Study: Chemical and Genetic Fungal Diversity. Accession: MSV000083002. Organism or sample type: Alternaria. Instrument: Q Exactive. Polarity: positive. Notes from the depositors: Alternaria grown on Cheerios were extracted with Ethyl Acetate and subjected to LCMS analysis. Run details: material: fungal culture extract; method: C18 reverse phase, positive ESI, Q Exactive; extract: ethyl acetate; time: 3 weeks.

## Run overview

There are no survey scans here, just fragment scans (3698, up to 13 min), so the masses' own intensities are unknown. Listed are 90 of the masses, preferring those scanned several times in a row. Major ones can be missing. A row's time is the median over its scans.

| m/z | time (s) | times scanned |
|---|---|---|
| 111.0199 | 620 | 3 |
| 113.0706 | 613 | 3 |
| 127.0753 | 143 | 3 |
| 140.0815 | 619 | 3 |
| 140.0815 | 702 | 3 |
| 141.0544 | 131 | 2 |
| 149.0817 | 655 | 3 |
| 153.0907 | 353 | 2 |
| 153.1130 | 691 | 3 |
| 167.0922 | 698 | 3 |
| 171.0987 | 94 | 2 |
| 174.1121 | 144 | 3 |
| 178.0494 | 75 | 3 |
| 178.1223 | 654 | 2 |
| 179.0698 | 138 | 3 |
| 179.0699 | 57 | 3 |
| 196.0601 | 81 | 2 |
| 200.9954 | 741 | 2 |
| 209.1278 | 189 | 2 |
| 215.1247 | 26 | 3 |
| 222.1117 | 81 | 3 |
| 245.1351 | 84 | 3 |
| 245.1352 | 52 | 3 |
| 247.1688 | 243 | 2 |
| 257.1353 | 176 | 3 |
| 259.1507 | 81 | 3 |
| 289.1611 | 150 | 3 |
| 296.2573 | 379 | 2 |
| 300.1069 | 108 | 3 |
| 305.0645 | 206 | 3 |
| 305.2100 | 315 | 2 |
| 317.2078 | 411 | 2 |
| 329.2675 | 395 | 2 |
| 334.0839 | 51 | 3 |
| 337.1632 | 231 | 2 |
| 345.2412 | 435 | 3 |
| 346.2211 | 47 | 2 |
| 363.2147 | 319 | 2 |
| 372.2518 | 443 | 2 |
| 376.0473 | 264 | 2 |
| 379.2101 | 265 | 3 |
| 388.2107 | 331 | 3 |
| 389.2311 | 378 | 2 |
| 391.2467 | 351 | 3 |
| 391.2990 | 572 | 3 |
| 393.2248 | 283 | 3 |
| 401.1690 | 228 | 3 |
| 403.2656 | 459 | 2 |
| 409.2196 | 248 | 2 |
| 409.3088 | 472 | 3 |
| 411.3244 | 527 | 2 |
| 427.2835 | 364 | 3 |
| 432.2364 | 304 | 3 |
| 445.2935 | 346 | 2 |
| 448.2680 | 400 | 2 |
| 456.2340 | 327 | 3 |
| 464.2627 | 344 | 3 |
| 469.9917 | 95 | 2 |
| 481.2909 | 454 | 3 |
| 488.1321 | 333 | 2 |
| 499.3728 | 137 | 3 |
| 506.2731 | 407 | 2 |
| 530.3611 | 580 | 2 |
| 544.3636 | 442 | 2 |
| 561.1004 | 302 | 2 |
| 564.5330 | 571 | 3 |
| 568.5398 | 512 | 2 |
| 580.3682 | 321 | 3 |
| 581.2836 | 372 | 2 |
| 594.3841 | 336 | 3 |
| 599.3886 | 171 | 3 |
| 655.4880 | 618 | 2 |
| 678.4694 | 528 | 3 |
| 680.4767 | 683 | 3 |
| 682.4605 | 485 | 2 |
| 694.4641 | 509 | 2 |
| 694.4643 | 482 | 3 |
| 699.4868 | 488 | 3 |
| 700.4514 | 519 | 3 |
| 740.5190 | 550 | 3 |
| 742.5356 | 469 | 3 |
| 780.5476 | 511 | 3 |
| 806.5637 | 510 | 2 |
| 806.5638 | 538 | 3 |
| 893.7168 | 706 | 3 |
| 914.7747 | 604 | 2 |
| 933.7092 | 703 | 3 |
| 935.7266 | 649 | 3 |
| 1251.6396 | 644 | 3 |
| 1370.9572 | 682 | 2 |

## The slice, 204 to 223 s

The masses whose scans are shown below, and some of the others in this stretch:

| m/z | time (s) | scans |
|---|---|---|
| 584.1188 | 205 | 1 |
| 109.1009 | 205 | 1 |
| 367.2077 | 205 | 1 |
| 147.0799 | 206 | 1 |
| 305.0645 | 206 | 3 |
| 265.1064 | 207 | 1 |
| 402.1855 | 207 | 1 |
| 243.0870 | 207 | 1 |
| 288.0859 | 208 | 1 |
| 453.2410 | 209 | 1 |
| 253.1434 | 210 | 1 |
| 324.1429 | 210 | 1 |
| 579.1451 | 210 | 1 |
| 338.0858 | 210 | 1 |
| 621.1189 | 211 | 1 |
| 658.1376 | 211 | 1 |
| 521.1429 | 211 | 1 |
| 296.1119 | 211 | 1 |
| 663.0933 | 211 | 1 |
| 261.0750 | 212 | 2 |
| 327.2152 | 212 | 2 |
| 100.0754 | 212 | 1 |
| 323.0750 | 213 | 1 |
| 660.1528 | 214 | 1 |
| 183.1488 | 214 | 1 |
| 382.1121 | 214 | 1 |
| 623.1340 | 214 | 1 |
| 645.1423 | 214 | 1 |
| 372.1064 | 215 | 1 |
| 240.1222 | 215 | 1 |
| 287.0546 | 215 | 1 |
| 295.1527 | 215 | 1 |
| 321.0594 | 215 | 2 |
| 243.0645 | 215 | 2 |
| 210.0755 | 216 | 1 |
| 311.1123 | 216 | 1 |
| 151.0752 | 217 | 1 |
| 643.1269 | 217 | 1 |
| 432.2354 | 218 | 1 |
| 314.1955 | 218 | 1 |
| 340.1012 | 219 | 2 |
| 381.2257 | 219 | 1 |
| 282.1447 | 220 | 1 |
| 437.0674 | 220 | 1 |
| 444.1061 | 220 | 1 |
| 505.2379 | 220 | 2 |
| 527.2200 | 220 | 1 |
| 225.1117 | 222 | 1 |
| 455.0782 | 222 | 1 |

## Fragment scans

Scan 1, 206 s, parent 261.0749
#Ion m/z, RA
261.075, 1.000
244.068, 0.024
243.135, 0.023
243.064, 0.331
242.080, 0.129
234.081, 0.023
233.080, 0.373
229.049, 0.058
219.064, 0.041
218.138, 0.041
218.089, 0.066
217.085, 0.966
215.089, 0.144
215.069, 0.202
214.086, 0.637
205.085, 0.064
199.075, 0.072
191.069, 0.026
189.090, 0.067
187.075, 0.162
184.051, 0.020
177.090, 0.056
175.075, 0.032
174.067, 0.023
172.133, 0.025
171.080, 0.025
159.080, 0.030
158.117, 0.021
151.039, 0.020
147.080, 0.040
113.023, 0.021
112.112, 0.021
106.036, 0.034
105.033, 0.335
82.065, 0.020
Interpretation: The ion is C14H13O5+. (p = 0.99).
Peaks: 261.075 precursor | 243.064 C14H11O4+ (H2O lost) | 233.080 C13H13O4+ (CO lost) | 229.049 C13H9O4+ (CH4O lost) | 219.064 C12H11O4+ (C2H2O lost) | 217.085 C13H13O3+ (CO2 lost) | 215.069 C13H11O3+ (CH2O2 lost) | 205.085 C12H13O3+ (C2O2 lost) | 199.075 C13H11O2+ (CH2O3 lost) | 189.090 C12H13O2+ (C2O3 lost) | 187.075 C12H11O2+ (C2H2O3 lost) | 177.090 C11H13O2+ (C3O3 lost) | 147.080 C10H11O+ (C4H2O4 lost) | 105.033 C7H5O+ (C7H8O4 lost)

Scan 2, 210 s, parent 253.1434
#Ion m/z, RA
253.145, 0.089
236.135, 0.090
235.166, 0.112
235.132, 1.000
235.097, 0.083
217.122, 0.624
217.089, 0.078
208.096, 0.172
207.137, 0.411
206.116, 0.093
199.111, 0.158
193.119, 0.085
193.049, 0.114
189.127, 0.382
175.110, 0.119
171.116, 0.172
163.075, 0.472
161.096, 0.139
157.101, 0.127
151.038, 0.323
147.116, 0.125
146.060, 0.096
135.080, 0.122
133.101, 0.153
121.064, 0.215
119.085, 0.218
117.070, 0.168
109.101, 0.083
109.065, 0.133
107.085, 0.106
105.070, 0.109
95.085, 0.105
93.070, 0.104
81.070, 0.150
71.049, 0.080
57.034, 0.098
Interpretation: C14H21O4+; most likely C14H20O4 as [M+H]+. No structure assigned. (p = 0.95).
Peaks: 253.145 precursor | 235.132 C14H19O3+ (H2O lost) | 217.122 C14H17O2+ (2 H2O lost) | 207.137 C13H19O2+ (CH2O2 lost) | 199.111 C14H15O+ (3 H2O lost) | 189.127 C13H17O+ (CH2O2 + H2O lost) | 171.116 C13H15+ | 163.075 C10H11O2+ (C4H10O2 lost) | 161.096 C11H13O+ (C3H8O3 lost) | 157.101 C12H13+ | 151.038 C8H7O3+ (C6H14O lost) | 147.116 C11H15+ (C3H6O4 lost) | 135.080 C9H11O+ (C5H10O3 lost) | 133.101 C10H13+ (C4H8O4 lost) | 121.064 C8H9O+ (C6H12O3 lost) | 119.085 C9H11+ (C5H10O4 lost) | 117.070 C9H9+ (C5H12O4 lost) | 109.101 C8H13+ (C6H8O4 lost) | 109.065 C7H9O+ (C7H12O3 lost) | 107.085 C8H11+ (C6H10O4 lost) | 105.070 C8H9+ (C6H12O4 lost) | 95.085 C7H11+ (C7H10O4 lost) | 93.070 C7H9+ (C7H12O4 lost) | 81.070 C6H9+ (C8H12O4 lost) | 71.049 C4H7O+ (C10H14O3 lost) | 57.034 C3H5O+ (C11H16O3 lost)

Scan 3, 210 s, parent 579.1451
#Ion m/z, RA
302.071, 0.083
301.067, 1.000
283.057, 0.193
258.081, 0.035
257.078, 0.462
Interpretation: The ion is C28H28NaO12+. (p = 0.97).
Peaks: 301.067 C14H14NaO6+ | 283.057 C14H12NaO5+ | 257.078 C13H14NaO4+

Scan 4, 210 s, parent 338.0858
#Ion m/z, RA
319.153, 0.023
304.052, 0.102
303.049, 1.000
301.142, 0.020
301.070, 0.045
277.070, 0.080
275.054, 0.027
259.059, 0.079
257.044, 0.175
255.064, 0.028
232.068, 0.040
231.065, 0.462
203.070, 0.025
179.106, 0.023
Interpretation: Tentatively alternarian acid, COc1cc(O)c(C(=O)O)c(-c2c(C)cc(C(=O)O)oc2=O)c1 or a related isomer (C15H12O8, [M+NH4]+). (p = 0.62).
Peaks: 303.049 C15H11O7+ (H2O + NH3 lost) | 277.070 C14H13O6+ (CH3NO2 lost) | 259.059 C14H11O5+ (CH5NO3 lost) | 257.044 C14H9O5+ | 231.065 C13H11O4+ (C2H5NO4 lost)
Chance of each structure for C15H12O8 [M+NH4]+: alternarian acid, COc1cc(O)c(C(=O)O)c(-c2c(C)cc(C(=O)O)oc2=O)c1 0.41 | COc1cc(O)cc(-c2c(C)cc(C(=O)O)oc2=O)c1C(=O)O 0.06 | COc1cc(O)c2c(=O)oc(C(=O)O)c(C(C)=CC(=O)O)c2c1 0.05 | COc1cc(O)c(C(=O)O)c(-c2c(C)cc(=O)oc2C(=O)O)c1 0.03 | not listed 0.45

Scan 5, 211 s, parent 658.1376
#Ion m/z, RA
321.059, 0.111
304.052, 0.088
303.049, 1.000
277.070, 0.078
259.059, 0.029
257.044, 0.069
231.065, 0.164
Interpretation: Elutes with scan 4, and together they fit one molecule, C15H12O8, as [M+NH4]+ there and [2M+NH4]+ here. Tentatively alternarian acid, COc1cc(O)c(C(=O)O)c(-c2c(C)cc(C(=O)O)oc2=O)c1 or a related isomer (C15H12O8, [2M+NH4]+). Another ion of the same compound would help confirm this. (p = 0.55).
Peaks: 321.059 C15H13O8+ | 303.049 C15H11O7+ | 277.070 C14H13O6+ | 257.044 C14H9O5+ | 231.065 C13H11O4+

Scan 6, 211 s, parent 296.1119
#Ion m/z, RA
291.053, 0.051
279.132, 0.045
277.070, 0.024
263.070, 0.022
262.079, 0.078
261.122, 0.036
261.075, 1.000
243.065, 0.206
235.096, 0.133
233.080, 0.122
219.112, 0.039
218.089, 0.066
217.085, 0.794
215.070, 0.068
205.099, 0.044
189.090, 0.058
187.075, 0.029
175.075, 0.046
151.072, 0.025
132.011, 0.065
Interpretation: The ion is C14H18NO6+. (p = 1.00).
Peaks: 261.075 C14H13O5+ (H2O + NH3 lost) | 243.065 C14H11O4+ (2 H2O + NH3 lost) | 235.096 C13H15O4+ (CH3NO2 lost) | 233.080 C13H13O4+ (CH5NO2 lost) | 217.085 C13H13O3+ (CH5NO3 lost) | 215.070 C13H11O3+ | 189.090 C12H13O2+ (C2H5NO4 lost) | 175.075 C11H11O2+ (C3H7NO4 lost)

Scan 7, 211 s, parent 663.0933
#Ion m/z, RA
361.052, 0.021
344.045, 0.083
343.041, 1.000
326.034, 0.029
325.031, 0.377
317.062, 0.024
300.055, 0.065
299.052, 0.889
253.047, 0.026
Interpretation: Comes out with scan 4, and the two masses fit one molecule, C15H12O8, as [M+NH4]+ there and [2M+Na]+ here. That would make the ion C30H24NaO16+.
Peaks: 343.041 C15H12NaO8+ | 325.031 C15H10NaO7+ | 299.052 C14H12NaO6+

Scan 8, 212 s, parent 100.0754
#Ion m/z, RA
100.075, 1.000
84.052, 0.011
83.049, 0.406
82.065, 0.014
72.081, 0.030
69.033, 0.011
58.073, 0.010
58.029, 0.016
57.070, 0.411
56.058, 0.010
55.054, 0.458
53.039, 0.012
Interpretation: The ion is C5H10NO+. (p = 1.00).
Peaks: 100.075 precursor | 83.049 C5H7O+ (NH3 lost) | 72.081 C4H10N+ (CO lost) | 57.070 C4H9+ (HNCO lost) | 55.054 C4H7+ (CH3NO lost)

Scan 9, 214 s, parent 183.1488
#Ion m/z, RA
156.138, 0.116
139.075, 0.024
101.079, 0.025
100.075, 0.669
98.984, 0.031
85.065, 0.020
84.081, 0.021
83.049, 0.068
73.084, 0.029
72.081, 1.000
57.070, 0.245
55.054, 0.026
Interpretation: The ion is C10H19N2O+. (p = 1.00).
Peaks: 156.138 C9H18NO+ (HCN lost) | 100.075 C5H10NO+ (C5H9N lost) | 83.049 C5H7O+ (C5H12N2 lost) | 72.081 C4H10N+ (C6H9NO lost) | 57.070 C4H9+ (C6H10N2O lost)

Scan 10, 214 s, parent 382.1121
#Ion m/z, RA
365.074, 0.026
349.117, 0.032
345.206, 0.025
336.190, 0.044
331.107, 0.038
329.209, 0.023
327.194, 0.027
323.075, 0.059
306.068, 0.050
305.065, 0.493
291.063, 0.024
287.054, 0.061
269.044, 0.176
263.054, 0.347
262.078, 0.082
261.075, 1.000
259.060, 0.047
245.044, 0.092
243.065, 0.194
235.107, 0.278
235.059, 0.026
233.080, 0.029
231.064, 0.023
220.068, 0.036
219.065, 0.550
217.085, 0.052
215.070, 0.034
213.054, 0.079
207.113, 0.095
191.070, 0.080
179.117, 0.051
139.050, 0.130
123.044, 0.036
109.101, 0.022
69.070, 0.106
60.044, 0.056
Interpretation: C17H20NO9+; most likely C17H16O9 as [M+NH4]+. No structure assigned. (p = 0.93).
Peaks: 323.075 C15H15O8+ (C2H5NO lost) | 305.065 C15H13O7+ (C2H7NO2 lost) | 287.054 C15H11O6+ | 269.044 C15H9O5+ | 263.054 C13H11O6+ (C4H9NO3 lost) | 261.075 C14H13O5+ (C3H7NO4 lost) | 259.060 C14H11O5+ (C3H9NO4 lost) | 245.044 C13H9O5+ (C4H11NO4 lost) | 243.065 C14H11O4+ (C3H9NO5 lost) | 219.065 C12H11O4+ (C5H9NO5 lost) | 217.085 C13H13O3+ (C4H7NO6 lost) | 213.054 C13H9O3+ (C4H11NO6 lost) | 191.070 C11H11O3+ (C6H9NO6 lost) | 69.070 C5H9+

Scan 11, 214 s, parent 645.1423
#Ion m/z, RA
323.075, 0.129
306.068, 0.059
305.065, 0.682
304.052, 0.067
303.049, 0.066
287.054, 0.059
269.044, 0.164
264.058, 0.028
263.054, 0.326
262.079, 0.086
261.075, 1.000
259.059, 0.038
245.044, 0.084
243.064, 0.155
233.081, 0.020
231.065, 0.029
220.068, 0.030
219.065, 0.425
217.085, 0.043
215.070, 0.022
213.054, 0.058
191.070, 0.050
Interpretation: The ion is C30H29O16+. (p = 0.94).
Peaks: 323.075 C15H15O8+ | 305.065 C15H13O7+ | 303.049 C15H11O7+ | 287.054 C15H11O6+ | 269.044 C15H9O5+ | 263.054 C13H11O6+ | 261.075 C14H13O5+ | 245.044 C13H9O5+ | 243.064 C14H11O4+ | 219.065 C12H11O4+ | 217.085 C13H13O3+ | 213.054 C13H9O3+ | 191.070 C11H11O3+

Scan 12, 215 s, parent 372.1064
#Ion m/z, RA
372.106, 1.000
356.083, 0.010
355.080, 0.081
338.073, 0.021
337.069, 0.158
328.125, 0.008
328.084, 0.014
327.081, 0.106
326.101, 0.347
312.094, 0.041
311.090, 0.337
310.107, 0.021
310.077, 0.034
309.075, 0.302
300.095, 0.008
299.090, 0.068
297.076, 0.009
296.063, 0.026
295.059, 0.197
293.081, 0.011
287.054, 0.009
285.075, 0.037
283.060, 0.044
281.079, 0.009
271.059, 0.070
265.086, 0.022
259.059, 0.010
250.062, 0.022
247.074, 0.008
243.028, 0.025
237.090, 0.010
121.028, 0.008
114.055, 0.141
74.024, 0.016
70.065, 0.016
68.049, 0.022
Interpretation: C19H18NO7+; most likely C19H17NO7 as [M+H]+. No structure assigned. (p = 0.96).
Peaks: 372.106 precursor | 355.080 C19H15O7+ (NH3 lost) | 337.069 C19H13O6+ (H2O + NH3 lost) | 326.101 C18H16NO5+ (CH2O2 lost) | 311.090 C18H15O5+ (CH3NO2 lost) | 310.107 C18H16NO4+ (CH2O3 lost) | 309.075 C18H13O5+ (CH5NO2 lost) | 299.090 C17H15O5+ (C2H3NO2 lost) | 295.059 C17H11O5+ (C2H7NO2 lost) | 285.075 C16H13O5+ (C3H5NO2 lost) | 283.060 C16H11O5+ (C3H7NO2 lost) | 271.059 C15H11O5+ (C4H7NO2 lost) | 265.086 C17H13O3+ (C2H5NO4 lost) | 243.028 C13H7O5+ (C6H11NO2 lost) | 114.055 C5H8NO2+ | 74.024 C2H4NO2+ | 70.065 C4H8N+ | 68.049 C4H6N+

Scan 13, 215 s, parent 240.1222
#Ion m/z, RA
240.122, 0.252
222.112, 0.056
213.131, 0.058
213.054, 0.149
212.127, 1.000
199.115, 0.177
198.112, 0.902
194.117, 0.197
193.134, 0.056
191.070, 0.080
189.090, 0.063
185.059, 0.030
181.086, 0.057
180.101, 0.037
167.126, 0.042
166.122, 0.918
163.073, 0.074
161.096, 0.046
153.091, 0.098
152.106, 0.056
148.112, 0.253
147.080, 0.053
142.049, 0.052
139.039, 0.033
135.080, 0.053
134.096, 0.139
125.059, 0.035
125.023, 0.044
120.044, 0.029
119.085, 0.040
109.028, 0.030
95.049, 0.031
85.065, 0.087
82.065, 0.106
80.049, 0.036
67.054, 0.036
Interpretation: The ion is C12H18NO4+. (p = 0.99).
Peaks: 240.122 precursor | 222.112 C12H16NO3+ (H2O lost) | 212.127 C11H18NO3+ (CO lost) | 198.112 C10H16NO3+ (C2H2O lost) | 194.117 C11H16NO2+ (CH2O2 lost) | 191.070 C11H11O3+ | 181.086 C10H13O3+ (C2H5NO lost) | 166.122 C10H16NO+ (C2H2O3 lost) | 161.096 C11H13O+ (CH5NO3 lost) | 153.091 C9H13O2+ (C3H5NO2 lost) | 152.106 C9H14NO+ (C3H4O3 lost) | 148.112 C10H14N+ (C2H4O4 lost) | 147.080 C10H11O+ (C2H7NO3 lost) | 142.049 C6H8NO3+ (C6H10O lost) | 135.080 C9H11O+ (C3H7NO3 lost) | 134.096 C9H12N+ (C3H6O4 lost) | 125.023 C6H5O3+ (C6H13NO lost) | 119.085 C9H11+ (C3H7NO4 lost) | 85.065 C5H9O+ (C7H9NO3 lost) | 82.065 C5H8N+ (C7H10O4 lost)

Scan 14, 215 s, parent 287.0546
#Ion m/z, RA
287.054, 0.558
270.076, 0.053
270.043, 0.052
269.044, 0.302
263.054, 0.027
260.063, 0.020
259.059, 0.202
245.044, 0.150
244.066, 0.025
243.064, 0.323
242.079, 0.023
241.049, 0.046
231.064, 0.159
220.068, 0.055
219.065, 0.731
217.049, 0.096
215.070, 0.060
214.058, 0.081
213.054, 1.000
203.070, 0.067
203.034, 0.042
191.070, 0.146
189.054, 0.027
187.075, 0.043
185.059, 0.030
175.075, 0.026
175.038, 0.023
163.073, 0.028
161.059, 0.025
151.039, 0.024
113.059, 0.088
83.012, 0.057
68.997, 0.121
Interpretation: The ion is C15H11O6+. (p = 1.00).
Peaks: 287.054 precursor | 269.044 C15H9O5+ (H2O lost) | 259.059 C14H11O5+ (CO lost) | 245.044 C13H9O5+ (C2H2O lost) | 243.064 C14H11O4+ (CO2 lost) | 241.049 C14H9O4+ (CH2O2 lost) | 231.064 C13H11O4+ (C2O2 lost) | 217.049 C12H9O4+ (C3H2O2 lost) | 215.070 C13H11O3+ (C2O3 lost) | 213.054 C13H9O3+ (C2H2O3 lost) | 203.070 C12H11O3+ (C3O3 lost) | 203.034 C11H7O4+ (C4H4O2 lost) | 187.075 C12H11O2+ (C3O4 lost) | 83.012 C4H3O2+ | 68.997 C3HO2+

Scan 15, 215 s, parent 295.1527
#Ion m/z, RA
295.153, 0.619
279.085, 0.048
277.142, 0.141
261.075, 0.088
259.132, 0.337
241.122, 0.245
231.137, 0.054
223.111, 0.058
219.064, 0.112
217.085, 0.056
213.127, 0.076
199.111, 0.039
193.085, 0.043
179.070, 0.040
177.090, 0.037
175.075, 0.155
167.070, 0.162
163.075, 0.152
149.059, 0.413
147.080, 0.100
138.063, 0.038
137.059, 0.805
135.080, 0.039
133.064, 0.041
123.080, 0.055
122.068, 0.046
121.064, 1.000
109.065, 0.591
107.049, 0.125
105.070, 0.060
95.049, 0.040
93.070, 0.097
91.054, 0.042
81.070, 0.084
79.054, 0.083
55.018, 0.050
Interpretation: C16H23O5+; most likely C16H22O5 as [M+H]+. No structure assigned. (p = 0.95).
Peaks: 295.153 precursor | 277.142 C16H21O4+ (H2O lost) | 259.132 C16H19O3+ (2 H2O lost) | 241.122 C16H17O2+ (3 H2O lost) | 231.137 C15H19O2+ (CH2O2 + H2O lost) | 223.111 C16H15O+ | 217.085 C13H13O3+ | 213.127 C15H17O+ | 193.085 C11H13O3+ (C5H10O2 lost) | 175.075 C11H11O2+ (C5H12O3 lost) | 167.070 C9H11O3+ (C7H12O2 lost) | 163.075 C10H11O2+ (C6H12O3 lost) | 149.059 C9H9O2+ (C7H14O3 lost) | 147.080 C10H11O+ (C6H12O4 lost) | 137.059 C8H9O2+ (C8H14O3 lost) | 133.064 C9H9O+ (C7H14O4 lost) | 123.080 C8H11O+ (C8H12O4 lost) | 121.064 C8H9O+ (C8H14O4 lost) | 109.065 C7H9O+ (C9H14O4 lost) | 107.049 C7H7O+ (C9H16O4 lost) | 105.070 C8H9+ (C8H14O5 lost) | 95.049 C6H7O+ | 93.070 C7H9+ | 91.054 C7H7+ | 81.070 C6H9+ | 79.054 C6H7+ | 55.018 C3H3O+

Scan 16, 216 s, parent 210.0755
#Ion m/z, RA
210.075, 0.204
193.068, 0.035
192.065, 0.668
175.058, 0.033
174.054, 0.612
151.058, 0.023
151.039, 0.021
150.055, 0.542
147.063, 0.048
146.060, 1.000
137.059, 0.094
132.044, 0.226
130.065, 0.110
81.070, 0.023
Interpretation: C10H12NO4+; most likely C10H11NO4 as [M+H]+. No structure assigned. (p = 0.96).
Peaks: 210.075 precursor | 192.065 C10H10NO3+ (H2O lost) | 174.054 C10H8NO2+ (2 H2O lost) | 150.055 C8H8NO2+ (C2H4O2 lost) | 146.060 C9H8NO+ (CH2O2 + H2O lost) | 137.059 C8H9O2+ (C2H3NO2 lost) | 132.044 C8H6NO+ (C2H6O3 lost) | 130.065 C9H8N+ (CH4O4 lost)

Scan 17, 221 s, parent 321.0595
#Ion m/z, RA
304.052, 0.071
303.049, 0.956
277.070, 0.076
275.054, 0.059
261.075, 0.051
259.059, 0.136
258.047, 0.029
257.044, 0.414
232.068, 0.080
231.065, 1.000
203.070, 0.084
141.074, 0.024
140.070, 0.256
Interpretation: Elutes with scan 4, and the two masses fit one molecule, C15H12O8, as [M+NH4]+ there and [M+H]+ here. That would make the ion C15H13O8+.
Peaks: 303.049 C15H11O7+ (H2O lost) | 277.070 C14H13O6+ (CO2 lost) | 275.054 C14H11O6+ (CH2O2 lost) | 259.059 C14H11O5+ (CH2O3 lost) | 257.044 C14H9O5+ (CH2O2 + H2O lost) | 231.065 C13H11O4+ (C2H2O4 lost) | 203.070 C12H11O3+ (C3H2O5 lost)

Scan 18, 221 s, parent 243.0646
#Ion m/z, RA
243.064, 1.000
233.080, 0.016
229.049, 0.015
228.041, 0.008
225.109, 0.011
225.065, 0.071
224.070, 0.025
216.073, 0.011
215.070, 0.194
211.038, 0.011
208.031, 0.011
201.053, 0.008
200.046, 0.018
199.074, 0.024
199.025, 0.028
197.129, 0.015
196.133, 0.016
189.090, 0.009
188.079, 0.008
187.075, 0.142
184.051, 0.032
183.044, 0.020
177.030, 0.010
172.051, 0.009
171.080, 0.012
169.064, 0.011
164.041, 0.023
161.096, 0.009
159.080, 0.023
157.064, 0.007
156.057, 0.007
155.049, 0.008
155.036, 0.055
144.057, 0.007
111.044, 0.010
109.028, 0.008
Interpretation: The ion is C14H11O4+. (p = 1.00).
Peaks: 243.064 precursor | 229.049 C13H9O4+ (CH2 lost) | 215.070 C13H11O3+ (CO lost) | 211.038 C13H7O3+ (CH4O lost) | 201.053 C12H9O3+ (C2H2O lost) | 199.074 C13H11O2+ (CO2 lost) | 187.075 C12H11O2+ (C2O2 lost) | 184.051 C12H8O2+• | 183.044 C12H7O2+ (C2H4O2 lost) | 171.080 C12H11O+ (C2O3 lost) | 169.064 C12H9O+ (C2H2O3 lost) | 159.080 C11H11O+ (C3O3 lost) | 155.049 C11H7O+ (C3H4O3 lost) | 111.044 C6H7O2+ (C8H4O2 lost) | 109.028 C6H5O2+ (C8H6O2 lost)

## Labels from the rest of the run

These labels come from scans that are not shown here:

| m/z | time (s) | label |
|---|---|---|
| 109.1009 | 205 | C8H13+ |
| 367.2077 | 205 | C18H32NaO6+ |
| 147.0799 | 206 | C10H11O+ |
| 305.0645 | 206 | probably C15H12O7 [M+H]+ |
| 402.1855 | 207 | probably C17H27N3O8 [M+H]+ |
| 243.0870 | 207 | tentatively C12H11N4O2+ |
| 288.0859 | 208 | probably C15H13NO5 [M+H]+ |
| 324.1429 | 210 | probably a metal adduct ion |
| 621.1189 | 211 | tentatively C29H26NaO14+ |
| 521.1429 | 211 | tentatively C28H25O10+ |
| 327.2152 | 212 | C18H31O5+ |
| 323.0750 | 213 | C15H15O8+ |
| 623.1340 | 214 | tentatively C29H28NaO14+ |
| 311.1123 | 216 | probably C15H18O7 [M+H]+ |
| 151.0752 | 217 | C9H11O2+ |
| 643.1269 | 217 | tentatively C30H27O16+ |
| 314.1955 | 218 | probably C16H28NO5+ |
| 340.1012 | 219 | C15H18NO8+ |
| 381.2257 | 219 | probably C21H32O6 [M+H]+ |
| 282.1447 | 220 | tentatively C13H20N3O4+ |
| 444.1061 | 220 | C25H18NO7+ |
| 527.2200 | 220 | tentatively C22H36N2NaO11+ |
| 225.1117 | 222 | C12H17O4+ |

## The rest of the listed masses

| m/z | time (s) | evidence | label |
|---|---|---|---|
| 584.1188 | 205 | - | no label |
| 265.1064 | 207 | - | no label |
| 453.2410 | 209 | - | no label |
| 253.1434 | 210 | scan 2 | probably C14H20O4 [M+H]+ |
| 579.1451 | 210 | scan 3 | C28H28NaO12+ |
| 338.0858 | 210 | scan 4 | tentatively alternarian acid or an isomer, C15H12O8 [M+NH4]+ |
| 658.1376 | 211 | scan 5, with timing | probably [2M+NH4]+ of the molecule that gives 338.0858 (tentatively alternarian acid or an isomer) |
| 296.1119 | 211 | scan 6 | C14H18NO6+ |
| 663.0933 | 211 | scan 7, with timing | probably [2M+Na]+ of the molecule that gives 338.0858 (tentatively alternarian acid or an isomer) |
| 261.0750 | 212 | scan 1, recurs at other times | C14H13O5+ (perhaps background, or a peak's tail) |
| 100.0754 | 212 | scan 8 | C5H10NO+ |
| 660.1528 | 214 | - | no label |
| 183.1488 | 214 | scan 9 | C10H19N2O+ |
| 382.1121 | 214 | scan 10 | probably C17H16O9 [M+NH4]+ |
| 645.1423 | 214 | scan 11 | C30H29O16+ |
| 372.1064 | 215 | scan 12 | probably C19H17NO7 [M+H]+ |
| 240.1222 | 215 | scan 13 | C12H18NO4+ |
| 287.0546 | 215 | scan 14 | C15H11O6+ |
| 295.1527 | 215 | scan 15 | probably C16H22O5 [M+H]+ |
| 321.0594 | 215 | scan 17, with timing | probably [M+H]+ of the molecule that gives 338.0858 (tentatively alternarian acid or an isomer) |
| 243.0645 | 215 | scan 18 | C14H11O4+ |
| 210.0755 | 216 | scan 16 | probably C10H11NO4 [M+H]+ |
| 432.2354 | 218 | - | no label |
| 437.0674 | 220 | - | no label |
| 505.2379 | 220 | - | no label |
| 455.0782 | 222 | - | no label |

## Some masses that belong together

- At 210 s, 4 masses probably come from one molecule, tentatively alternarian acid or an isomer (C15H12O8): 338.0858 [M+NH4]+, 321.0594 [M+H]+, 663.0933 [2M+Na]+ and 658.1376 [2M+NH4]+.